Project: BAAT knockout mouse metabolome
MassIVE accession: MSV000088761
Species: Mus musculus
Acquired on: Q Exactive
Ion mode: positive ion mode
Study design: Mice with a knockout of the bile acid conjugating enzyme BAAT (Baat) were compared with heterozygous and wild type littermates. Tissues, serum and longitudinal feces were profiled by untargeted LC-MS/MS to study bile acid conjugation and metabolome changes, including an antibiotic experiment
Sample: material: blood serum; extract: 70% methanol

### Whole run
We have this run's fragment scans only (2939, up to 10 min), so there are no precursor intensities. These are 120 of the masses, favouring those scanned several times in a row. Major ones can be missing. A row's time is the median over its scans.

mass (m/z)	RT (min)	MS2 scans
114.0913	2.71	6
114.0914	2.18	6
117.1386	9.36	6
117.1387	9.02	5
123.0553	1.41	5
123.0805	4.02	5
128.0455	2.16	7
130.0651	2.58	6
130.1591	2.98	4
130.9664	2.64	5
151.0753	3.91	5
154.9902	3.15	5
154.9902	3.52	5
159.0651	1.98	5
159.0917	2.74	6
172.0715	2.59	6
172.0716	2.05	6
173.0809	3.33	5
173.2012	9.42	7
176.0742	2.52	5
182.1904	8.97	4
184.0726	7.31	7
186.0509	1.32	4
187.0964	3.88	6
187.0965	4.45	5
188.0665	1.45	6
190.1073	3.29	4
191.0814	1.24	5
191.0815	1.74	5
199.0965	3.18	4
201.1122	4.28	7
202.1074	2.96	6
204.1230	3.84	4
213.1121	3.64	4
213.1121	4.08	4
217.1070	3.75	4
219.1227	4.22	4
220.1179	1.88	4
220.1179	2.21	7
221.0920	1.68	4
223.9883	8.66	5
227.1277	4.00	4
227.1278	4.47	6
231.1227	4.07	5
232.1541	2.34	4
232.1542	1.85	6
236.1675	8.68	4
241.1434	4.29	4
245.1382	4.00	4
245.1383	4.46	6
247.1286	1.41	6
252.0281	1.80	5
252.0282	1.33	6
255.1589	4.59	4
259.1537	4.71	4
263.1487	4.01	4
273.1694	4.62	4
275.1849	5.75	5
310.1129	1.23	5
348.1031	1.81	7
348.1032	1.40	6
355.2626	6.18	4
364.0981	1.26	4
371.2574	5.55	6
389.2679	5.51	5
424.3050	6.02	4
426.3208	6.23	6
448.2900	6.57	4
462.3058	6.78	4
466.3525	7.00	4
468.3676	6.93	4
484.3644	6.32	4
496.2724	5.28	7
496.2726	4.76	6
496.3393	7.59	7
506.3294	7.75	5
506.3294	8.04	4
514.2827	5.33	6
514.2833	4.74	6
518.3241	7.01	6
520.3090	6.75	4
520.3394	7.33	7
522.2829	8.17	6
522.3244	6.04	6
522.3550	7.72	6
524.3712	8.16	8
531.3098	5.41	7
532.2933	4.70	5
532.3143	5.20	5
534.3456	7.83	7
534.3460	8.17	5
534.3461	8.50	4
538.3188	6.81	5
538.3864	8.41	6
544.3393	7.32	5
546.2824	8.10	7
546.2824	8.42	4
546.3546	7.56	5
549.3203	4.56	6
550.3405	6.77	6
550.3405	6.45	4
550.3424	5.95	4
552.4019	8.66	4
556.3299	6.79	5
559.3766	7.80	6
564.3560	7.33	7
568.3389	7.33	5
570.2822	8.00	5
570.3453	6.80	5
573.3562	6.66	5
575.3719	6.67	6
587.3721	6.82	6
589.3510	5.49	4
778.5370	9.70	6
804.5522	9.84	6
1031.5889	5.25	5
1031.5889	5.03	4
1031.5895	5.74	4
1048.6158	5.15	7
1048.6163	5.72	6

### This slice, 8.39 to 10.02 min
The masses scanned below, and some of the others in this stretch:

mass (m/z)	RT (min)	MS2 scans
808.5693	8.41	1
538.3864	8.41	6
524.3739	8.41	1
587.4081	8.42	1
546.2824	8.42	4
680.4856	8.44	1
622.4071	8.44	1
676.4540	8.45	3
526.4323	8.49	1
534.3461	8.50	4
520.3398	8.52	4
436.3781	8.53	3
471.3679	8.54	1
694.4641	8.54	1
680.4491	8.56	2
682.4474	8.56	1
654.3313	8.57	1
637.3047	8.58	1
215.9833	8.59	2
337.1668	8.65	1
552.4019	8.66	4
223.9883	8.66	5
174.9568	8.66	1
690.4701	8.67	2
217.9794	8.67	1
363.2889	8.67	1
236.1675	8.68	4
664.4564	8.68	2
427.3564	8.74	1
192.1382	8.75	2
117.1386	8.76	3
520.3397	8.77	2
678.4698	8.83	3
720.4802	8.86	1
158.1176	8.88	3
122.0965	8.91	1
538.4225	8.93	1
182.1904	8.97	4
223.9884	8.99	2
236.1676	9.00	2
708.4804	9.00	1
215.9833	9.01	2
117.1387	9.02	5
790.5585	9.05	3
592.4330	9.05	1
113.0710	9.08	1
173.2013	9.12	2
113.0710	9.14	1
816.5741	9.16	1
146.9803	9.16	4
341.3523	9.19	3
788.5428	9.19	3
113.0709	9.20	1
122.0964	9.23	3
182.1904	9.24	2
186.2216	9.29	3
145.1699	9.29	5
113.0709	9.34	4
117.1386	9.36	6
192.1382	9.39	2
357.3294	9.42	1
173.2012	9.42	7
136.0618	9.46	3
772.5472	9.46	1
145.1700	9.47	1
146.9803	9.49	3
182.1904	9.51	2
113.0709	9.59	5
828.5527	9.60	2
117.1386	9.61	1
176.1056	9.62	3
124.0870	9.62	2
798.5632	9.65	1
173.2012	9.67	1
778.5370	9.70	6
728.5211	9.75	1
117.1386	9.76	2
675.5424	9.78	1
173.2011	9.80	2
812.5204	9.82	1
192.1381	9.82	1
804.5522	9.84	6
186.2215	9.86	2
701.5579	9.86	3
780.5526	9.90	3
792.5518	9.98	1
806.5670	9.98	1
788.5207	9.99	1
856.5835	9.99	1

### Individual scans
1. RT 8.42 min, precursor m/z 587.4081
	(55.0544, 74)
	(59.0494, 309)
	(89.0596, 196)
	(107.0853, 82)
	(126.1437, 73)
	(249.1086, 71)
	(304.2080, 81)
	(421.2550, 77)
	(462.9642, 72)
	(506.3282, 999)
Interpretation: Small ions: 107.0853 C8H11+, 89.0596 C4H9O2+, 59.0494 C3H7O+, 55.0544 C4H7+. Often a marker: 89.0596 (polyethylene glycol unit); isomers are possible.

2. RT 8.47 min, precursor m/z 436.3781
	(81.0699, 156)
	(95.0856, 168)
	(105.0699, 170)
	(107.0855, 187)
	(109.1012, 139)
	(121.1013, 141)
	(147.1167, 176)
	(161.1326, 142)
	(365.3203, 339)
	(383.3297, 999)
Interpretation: Fragments: 383.3297 C27H43O+, 365.3203 C27H41+, 147.1167 C11H15+, 107.0855 C8H11+. Composition C27H50NO3+; not identified further. Class: Steroids and steroid derivatives.

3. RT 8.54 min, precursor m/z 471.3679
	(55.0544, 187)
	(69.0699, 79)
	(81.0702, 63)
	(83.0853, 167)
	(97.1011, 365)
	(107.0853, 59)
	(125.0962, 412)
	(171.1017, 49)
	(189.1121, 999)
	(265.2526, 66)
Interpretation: Fragment formulas: 189.1121 C9H17O4+, 125.0962 C8H13O+, 97.1011 C7H13+, 55.0544 C4H7+. Likely formula C27H50O6 ([M+H]+, ion C27H51O6+). Class: Fatty Acyls.
Candidates for C27H50O6 [M+H]+, with the chance of each:
- 12-(8-carboxyoctanoyloxy)octadecanoic acid, CCCCCCC(CCCCCCCCCCC(=O)O)OC(=O)CCCCCCCC(=O)O (42%)
- something else (58%)

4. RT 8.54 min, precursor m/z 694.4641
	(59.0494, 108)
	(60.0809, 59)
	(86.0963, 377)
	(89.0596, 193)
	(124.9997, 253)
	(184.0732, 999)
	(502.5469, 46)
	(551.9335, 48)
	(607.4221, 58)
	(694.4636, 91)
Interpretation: Assigned ions: 184.0732 C5H15NO4P+, 124.9997 C2H6O4P+, 86.0963 C5H12N+, 59.0494 C3H7O+. Lipid PC 27:1;O2 (C35H69NO10P, [M]+); chains and positions are not fixed.

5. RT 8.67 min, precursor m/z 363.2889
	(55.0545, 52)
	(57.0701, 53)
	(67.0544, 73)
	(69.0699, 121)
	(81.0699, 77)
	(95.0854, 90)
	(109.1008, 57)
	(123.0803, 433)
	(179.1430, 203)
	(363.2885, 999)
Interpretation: Peaks explained: 179.1430 C12H19O+, 123.0803 C8H11O+, 95.0854 C7H11+, 81.0699 C6H9+, 69.0699 C5H9+, 67.0544 C5H7+. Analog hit: FA 20:3 | [M+H]+ | delta +56.0262 | +C3H4O. Formula C23H38O3, [M+H]+. The scaffold is a hypothesis.

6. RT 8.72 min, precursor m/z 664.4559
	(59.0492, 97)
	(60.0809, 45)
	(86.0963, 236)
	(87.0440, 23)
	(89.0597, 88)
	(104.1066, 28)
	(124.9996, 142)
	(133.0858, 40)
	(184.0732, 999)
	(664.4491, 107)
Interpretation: Composition C34H67NO9P+; not identified further.

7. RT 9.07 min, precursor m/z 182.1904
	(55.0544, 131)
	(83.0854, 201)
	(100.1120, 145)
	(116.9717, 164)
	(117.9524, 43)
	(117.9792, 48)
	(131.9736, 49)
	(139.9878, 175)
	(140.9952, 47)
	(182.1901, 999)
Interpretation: Composition C12H24N+; not identified further. This scan alone may not settle the call.

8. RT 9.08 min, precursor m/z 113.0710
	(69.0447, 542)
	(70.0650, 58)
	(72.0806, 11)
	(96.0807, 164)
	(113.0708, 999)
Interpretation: Losses from the precursor: HNCO to 70.0650. Peaks explained: 70.0650 C4H8N+, 69.0447 C3H5N2+. Likely OCCn1ccnc1 (C5H8N2O, [M+H]+).
Candidates for C5H8N2O [M+H]+, with the chance of each:
- OCCn1ccnc1 (75%)
- something else (25%)

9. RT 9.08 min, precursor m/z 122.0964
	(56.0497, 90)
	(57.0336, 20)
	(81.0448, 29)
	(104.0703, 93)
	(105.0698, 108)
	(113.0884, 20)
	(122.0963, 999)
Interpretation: Assigned product ions: 105.0698 C8H9+, 56.0497 C3H6N+. Likely formula C8H11N ([M+H]+, ion C8H12N+).
Candidates for C8H11N [M+H]+, with the chance of each:
- 2,6-Xylidine, Cc1cccc(C)c1N (24%)
- 2,5-Xylidine, Cc1ccc(C)c(N)c1 (3%)
- something else (73%)

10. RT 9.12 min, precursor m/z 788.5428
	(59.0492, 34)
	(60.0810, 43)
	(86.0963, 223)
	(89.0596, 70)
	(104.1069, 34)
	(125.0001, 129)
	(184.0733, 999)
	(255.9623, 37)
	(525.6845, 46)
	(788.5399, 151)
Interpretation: Peaks explained: 184.0733 C5H15NO4P+, 125.0001 C2H6O4P+, 86.0963 C5H12N+, 60.0810 C3H10N+. Probably PS 36:2, C42H78NO10P, as [M+H]+.

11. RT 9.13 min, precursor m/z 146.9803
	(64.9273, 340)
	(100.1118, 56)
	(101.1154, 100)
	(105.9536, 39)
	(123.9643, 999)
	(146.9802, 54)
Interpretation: Reads as inorganic or metal-containing ion.

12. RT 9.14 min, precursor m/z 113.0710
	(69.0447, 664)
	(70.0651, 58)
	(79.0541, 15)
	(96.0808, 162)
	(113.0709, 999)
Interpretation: Assigned ions: 70.0651 C4H8N+, 69.0447 C3H5N2+. Likely OCCn1ccnc1 (C5H8N2O, [M+H]+).
Candidates for C5H8N2O [M+H]+, with the chance of each:
- OCCn1ccnc1 (75%)
- something else (25%)

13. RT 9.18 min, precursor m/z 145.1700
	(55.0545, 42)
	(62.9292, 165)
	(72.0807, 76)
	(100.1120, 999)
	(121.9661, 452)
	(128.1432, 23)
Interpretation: Losses from the precursor: C2H7N to 100.1120. Fragment formulas: 100.1120 C6H14N+, 72.0807 C4H10N+, 55.0545 C4H7+. Ion formula probably C8H21N2+.
Candidates for C8H20N2 [M+H]+, with the chance of each:
- 1-N,1-N,3-N,3-N-tetramethylbutane-1,3-diamine, CC(CCN(C)C)N(C)C (10%)
- N',N'-dimethylhexane-1,6-diamine, CN(C)CCCCCCN (7%)
- N,N'-diethylbutane-1,4-diamine, CCNCCCCNCC (4%)
- something else (79%)

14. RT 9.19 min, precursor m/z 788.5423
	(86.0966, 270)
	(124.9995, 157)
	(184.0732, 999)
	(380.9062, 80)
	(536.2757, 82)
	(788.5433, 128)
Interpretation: Assigned ions: 184.0732 C5H15NO4P+, 86.0966 C5H12N+. Tentatively CCCCCCCCCCCCCCC=COC(COC(=O)CC=CCC1C(O)CC(O)C1C=CC(O)CCCCC)COP(=O)([O-])OCC[N+](C)(C)C or a related isomer (C42H78NO10P, [M+H]+).

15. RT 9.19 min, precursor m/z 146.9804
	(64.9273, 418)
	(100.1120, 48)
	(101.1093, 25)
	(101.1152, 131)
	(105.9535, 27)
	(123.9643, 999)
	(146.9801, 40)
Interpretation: Reads as inorganic or metal-containing ion.

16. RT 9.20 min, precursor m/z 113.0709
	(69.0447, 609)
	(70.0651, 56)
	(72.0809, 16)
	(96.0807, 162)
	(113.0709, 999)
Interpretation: Likely OCCn1ccnc1 (C5H8N2O, [M+H]+).
Candidates for C5H8N2O [M+H]+, with the chance of each:
- OCCn1ccnc1 (75%)
- something else (25%)

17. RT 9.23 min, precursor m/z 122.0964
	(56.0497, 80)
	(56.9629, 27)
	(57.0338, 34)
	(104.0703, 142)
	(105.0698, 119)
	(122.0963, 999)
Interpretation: Losses from the precursor: NH3 to 105.0698. Peaks explained: 105.0698 C8H9+, 56.0497 C3H6N+. Composition C8H12N+; not identified further.

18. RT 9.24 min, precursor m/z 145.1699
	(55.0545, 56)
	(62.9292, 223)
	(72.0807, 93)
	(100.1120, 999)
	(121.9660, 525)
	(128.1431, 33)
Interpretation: Losses from the precursor: C2H7N to 100.1120. Fragments: 100.1120 C6H14N+, 72.0807 C4H10N+, 55.0545 C4H7+. Ion formula probably C8H21N2+. Class: Organonitrogen compounds.
Candidates for C8H20N2 [M+H]+, with the chance of each:
- 1-N,1-N,3-N,3-N-tetramethylbutane-1,3-diamine, CC(CCN(C)C)N(C)C (10%)
- N',N'-dimethylhexane-1,6-diamine, CN(C)CCCCCCN (7%)
- N,N'-diethylbutane-1,4-diamine, CCNCCCCNCC (4%)
- something else (79%)

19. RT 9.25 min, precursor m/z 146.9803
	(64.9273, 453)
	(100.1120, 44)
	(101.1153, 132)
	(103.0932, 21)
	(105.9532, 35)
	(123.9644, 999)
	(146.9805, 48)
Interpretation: Reads as inorganic or metal-containing ion.

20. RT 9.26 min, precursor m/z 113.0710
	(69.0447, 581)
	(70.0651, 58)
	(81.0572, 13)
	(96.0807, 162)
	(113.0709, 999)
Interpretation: Likely OCCn1ccnc1 (C5H8N2O, [M+H]+).
Candidates for C5H8N2O [M+H]+, with the chance of each:
- OCCn1ccnc1 (75%)
- something else (25%)

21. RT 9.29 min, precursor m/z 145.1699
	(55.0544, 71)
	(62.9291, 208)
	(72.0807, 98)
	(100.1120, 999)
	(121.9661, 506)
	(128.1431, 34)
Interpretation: Losses from the precursor: C2H7N to 100.1120. Fragment formulas: 100.1120 C6H14N+, 72.0807 C4H10N+, 55.0544 C4H7+. Ion formula probably C8H21N2+. Class: Organonitrogen compounds.
Candidates for C8H20N2 [M+H]+, with the chance of each:
- 1-N,1-N,3-N,3-N-tetramethylbutane-1,3-diamine, CC(CCN(C)C)N(C)C (10%)
- N',N'-dimethylhexane-1,6-diamine, CN(C)CCCCCCN (7%)
- N,N'-diethylbutane-1,4-diamine, CCNCCCCNCC (4%)
- something else (79%)

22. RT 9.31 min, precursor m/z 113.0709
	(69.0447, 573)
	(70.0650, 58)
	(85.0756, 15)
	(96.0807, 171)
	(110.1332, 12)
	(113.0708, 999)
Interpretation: Losses from the precursor: HNCO to 70.0650. Assigned product ions: 70.0650 C4H8N+, 69.0447 C3H5N2+. Likely OCCn1ccnc1 (C5H8N2O, [M+H]+).
Candidates for C5H8N2O [M+H]+, with the chance of each:
- OCCn1ccnc1 (75%)
- something else (25%)

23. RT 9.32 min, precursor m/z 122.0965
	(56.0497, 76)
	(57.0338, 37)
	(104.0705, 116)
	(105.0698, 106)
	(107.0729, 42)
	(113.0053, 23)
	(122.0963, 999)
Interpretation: Losses from the precursor: NH3 to 105.0698. Assigned ions: 105.0698 C8H9+, 56.0497 C3H6N+. Composition C8H12N+; not identified further.

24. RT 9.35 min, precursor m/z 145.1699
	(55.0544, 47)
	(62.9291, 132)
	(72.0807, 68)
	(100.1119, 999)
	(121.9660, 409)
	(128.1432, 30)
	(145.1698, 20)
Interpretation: Losses from the precursor: C2H7N to 100.1119. Peaks explained: 100.1119 C6H14N+, 72.0807 C4H10N+, 55.0544 C4H7+. Ion formula probably C8H21N2+.
Candidates for C8H20N2 [M+H]+, with the chance of each:
- 1-N,1-N,3-N,3-N-tetramethylbutane-1,3-diamine, CC(CCN(C)C)N(C)C (10%)
- N',N'-dimethylhexane-1,6-diamine, CN(C)CCCCCCN (7%)
- N,N'-diethylbutane-1,4-diamine, CCNCCCCNCC (4%)
- something else (79%)

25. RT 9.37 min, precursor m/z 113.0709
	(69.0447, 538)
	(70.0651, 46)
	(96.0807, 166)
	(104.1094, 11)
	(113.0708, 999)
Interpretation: Fragments: 70.0651 C4H8N+, 69.0447 C3H5N2+. Likely OCCn1ccnc1 (C5H8N2O, [M+H]+).
Candidates for C5H8N2O [M+H]+, with the chance of each:
- OCCn1ccnc1 (75%)
- something else (25%)

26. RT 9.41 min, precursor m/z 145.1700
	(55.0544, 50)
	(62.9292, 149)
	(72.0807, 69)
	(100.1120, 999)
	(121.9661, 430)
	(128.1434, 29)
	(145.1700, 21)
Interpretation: Losses from the precursor: C2H7N to 100.1120. Assigned ions: 100.1120 C6H14N+, 72.0807 C4H10N+. Ion formula probably C8H21N2+. Class: Organonitrogen compounds.
Candidates for C8H20N2 [M+H]+, with the chance of each:
- 1-N,1-N,3-N,3-N-tetramethylbutane-1,3-diamine, CC(CCN(C)C)N(C)C (10%)
- N',N'-dimethylhexane-1,6-diamine, CN(C)CCCCCCN (7%)
- N,N'-diethylbutane-1,4-diamine, CCNCCCCNCC (4%)
- something else (79%)

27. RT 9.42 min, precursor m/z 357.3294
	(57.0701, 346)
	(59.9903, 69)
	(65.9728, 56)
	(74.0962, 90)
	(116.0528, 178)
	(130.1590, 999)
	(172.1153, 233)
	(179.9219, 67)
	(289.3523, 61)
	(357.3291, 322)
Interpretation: Peaks explained: 172.1153 C9H18NS+, 130.1590 C8H20N+, 116.0528 C5H10NS+, 74.0962 C4H12N+, 59.9903 CH2NS+, 57.0701 C4H9+. Likely formula C21H44N2S ([M+H]+, ion C21H45N2S+). Class: Thioureas.
Candidates for C21H44N2S [M+H]+, with the chance of each:
- CCCCCCCCCCCCNC(=S)N(CCCC)CCCC (in silico) (22%)
- something else (78%)

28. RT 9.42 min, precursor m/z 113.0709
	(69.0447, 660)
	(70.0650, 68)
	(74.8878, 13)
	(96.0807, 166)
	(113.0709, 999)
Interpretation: Losses from the precursor: HNCO to 70.0650. Assigned ions: 70.0650 C4H8N+, 69.0447 C3H5N2+. Likely OCCn1ccnc1 (C5H8N2O, [M+H]+).
Candidates for C5H8N2O [M+H]+, with the chance of each:
- OCCn1ccnc1 (75%)
- something else (25%)

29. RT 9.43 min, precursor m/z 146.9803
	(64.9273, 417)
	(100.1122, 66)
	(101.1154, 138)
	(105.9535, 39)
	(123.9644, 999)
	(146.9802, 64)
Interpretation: Reads as inorganic or metal-containing ion.

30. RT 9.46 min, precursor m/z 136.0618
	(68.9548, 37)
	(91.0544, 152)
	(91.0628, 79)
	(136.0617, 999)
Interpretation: Ion formula probably C5H6N5+.

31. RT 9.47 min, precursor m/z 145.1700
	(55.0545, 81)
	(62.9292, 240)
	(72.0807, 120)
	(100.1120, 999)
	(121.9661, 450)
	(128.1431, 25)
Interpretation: Losses from the precursor: C2H7N to 100.1120. Fragment formulas: 100.1120 C6H14N+, 72.0807 C4H10N+. Ion formula probably C8H21N2+.
Candidates for C8H20N2 [M+H]+, with the chance of each:
- 1-N,1-N,3-N,3-N-tetramethylbutane-1,3-diamine, CC(CCN(C)C)N(C)C (10%)
- N',N'-dimethylhexane-1,6-diamine, CN(C)CCCCCCN (7%)
- N,N'-diethylbutane-1,4-diamine, CCNCCCCNCC (4%)
- something else (79%)

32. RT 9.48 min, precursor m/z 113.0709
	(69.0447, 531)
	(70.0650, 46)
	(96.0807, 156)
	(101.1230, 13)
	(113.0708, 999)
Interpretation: Assigned product ions: 70.0650 C4H8N+, 69.0447 C3H5N2+. Likely OCCn1ccnc1 (C5H8N2O, [M+H]+). Class: Azoles.
Candidates for C5H8N2O [M+H]+, with the chance of each:
- OCCn1ccnc1 (75%)
- something else (25%)

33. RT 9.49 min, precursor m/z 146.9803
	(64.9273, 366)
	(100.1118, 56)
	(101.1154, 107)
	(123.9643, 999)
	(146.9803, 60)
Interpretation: Reads as inorganic or metal-containing ion.

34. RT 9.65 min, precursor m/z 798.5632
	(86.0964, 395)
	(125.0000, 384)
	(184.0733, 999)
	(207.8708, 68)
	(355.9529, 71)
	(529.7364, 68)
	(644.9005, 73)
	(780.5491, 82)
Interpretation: Lipid PC 36:4;O (C44H80NO9P, [M+H]+); chains and positions are not fixed.

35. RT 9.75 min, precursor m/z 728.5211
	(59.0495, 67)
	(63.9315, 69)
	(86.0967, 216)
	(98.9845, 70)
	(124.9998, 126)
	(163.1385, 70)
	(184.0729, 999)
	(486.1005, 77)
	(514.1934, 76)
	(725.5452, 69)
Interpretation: Fragments: 184.0729 C5H15NO4P+, 124.9998 C2H6O4P+, 86.0967 C5H12N+. Fragments are those of a phosphatidylcholine. Mass fits PC 32:3, C40H74NO8P, as [M+H]+.

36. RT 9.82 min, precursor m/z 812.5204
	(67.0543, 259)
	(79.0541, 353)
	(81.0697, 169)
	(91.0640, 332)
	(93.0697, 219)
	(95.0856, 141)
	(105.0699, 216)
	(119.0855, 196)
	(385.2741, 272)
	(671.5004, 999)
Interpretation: Fragments: 385.2741 C25H37O3+, 79.0541 C6H7+. phosphatidylethanolamine; PE 42:10; C47H74NO8P; [M+H]+.

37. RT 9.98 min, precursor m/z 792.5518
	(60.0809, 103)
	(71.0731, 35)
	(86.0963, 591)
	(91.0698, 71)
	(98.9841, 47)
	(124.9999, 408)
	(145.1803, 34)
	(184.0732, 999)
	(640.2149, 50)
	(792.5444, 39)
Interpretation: Assigned product ions: 184.0732 C5H15NO4P+, 124.9999 C2H6O4P+, 98.9841 H4O4P+, 86.0963 C5H12N+, 60.0809 C3H10N+. Composition C45H79NO8P+; not identified further.

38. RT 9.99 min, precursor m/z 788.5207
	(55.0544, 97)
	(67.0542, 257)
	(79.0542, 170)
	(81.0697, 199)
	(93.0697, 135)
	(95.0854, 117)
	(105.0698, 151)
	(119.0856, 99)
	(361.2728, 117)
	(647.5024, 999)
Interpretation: Level 3: PE 40:8 | C45H74NO8P | [M+H]+.

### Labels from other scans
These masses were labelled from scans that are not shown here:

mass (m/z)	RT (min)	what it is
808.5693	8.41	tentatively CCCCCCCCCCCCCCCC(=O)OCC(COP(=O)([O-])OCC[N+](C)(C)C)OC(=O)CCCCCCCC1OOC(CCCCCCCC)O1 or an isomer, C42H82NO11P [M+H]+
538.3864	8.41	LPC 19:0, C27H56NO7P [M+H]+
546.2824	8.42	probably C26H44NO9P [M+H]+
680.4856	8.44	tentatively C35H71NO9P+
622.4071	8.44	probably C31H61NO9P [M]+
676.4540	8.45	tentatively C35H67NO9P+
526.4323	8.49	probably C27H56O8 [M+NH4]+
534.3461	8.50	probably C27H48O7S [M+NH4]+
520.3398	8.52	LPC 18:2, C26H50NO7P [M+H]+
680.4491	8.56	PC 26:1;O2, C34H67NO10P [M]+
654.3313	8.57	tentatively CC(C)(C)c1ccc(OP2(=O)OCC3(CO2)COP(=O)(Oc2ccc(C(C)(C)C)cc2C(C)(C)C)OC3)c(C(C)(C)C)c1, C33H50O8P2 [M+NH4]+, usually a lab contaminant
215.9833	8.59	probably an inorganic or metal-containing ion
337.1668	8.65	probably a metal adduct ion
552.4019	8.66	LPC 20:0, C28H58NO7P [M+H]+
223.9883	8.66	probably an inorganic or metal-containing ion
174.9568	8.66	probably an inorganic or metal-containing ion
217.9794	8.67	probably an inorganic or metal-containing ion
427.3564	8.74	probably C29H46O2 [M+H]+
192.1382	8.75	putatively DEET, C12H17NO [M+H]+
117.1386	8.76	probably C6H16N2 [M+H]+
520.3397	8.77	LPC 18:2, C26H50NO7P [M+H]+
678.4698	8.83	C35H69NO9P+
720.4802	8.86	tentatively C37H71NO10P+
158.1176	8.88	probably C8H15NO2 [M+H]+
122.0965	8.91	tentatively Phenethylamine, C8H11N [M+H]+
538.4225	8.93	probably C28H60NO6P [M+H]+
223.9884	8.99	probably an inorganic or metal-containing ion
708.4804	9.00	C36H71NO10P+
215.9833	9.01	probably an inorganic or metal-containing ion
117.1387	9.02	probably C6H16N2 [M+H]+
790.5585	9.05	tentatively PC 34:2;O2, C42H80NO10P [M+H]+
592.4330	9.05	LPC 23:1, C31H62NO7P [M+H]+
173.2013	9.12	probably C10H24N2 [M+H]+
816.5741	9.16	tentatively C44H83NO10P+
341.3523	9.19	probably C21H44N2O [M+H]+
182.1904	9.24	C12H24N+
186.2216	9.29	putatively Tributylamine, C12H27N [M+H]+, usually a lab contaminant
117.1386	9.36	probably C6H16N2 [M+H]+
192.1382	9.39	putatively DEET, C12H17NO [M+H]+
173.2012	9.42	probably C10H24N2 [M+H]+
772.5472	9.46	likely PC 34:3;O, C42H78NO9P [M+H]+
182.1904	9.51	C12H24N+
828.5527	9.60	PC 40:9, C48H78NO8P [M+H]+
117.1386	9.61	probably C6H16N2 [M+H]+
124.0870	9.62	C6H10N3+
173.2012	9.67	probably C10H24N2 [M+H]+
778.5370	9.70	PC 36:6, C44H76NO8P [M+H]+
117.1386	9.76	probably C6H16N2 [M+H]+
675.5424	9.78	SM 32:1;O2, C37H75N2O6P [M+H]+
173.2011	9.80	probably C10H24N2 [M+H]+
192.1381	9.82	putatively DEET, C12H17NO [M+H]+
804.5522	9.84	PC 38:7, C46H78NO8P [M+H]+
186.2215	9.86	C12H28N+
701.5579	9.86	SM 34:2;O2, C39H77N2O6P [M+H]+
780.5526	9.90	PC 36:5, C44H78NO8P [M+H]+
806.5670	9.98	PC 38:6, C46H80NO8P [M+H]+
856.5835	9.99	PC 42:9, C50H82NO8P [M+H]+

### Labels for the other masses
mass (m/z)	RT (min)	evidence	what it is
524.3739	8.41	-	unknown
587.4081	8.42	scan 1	unknown
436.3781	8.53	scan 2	C27H50NO3+
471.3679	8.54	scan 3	probably C27H50O6 [M+H]+
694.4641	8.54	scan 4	PC 27:1;O2, C35H69NO10P [M]+
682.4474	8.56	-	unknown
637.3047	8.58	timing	probably [M+H]+ of the molecule that gives 654.3313 (C33H50O8P2), usually a lab contaminant
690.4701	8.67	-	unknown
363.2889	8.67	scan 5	probably C23H38O3 [M+H]+
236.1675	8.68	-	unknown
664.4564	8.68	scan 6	C34H67NO9P+
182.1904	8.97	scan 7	probably C12H24N+
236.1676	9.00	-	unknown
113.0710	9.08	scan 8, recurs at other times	likely OCCn1ccnc1, C5H8N2O [M+H]+ (perhaps background, or a peak's tail)
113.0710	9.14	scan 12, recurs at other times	likely OCCn1ccnc1, C5H8N2O [M+H]+ (perhaps background, or a peak's tail)
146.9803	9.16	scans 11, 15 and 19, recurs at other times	probably an inorganic or metal-containing ion (perhaps background, or a peak's tail)
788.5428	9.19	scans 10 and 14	likely PS 36:2, C42H78NO10P [M+H]+
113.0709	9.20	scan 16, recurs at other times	likely OCCn1ccnc1, C5H8N2O [M+H]+ (perhaps background, or a peak's tail)
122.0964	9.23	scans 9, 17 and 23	probably C8H11N [M+H]+
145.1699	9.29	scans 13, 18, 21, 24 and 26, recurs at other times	tentatively C8H21N2+ (perhaps background, or a peak's tail)
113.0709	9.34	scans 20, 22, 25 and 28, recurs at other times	likely OCCn1ccnc1, C5H8N2O [M+H]+ (perhaps background, or a peak's tail)
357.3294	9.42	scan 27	probably C21H44N2S [M+H]+
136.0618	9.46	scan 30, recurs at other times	tentatively C5H6N5+ (perhaps background, or a peak's tail)
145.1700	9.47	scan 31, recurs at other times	tentatively C8H21N2+ (perhaps background, or a peak's tail)
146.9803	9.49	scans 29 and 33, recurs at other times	probably an inorganic or metal-containing ion (perhaps background, or a peak's tail)
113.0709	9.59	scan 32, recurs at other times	likely OCCn1ccnc1, C5H8N2O [M+H]+ (perhaps background, or a peak's tail)
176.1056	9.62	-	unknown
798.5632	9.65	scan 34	PC 36:4;O, C44H80NO9P [M+H]+
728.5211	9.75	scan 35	PC 32:3, C40H74NO8P [M+H]+
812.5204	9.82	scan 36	PE 42:10, C47H74NO8P [M+H]+
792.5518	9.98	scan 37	C45H79NO8P+
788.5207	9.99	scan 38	PE 40:8, C45H74NO8P [M+H]+

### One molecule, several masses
- At 8.57 min, 2 masses probably come from one molecule, tentatively CC(C)(C)c1ccc(OP2(=O)OCC3(CO2)COP(=O)(Oc2ccc(C(C)(C)C)cc2C(C)(C)C)OC3)c(C(C)(C)C)c1 (C33H50O8P2), usually a lab contaminant: 654.3313 [M+NH4]+ and 637.3047 [M+H]+.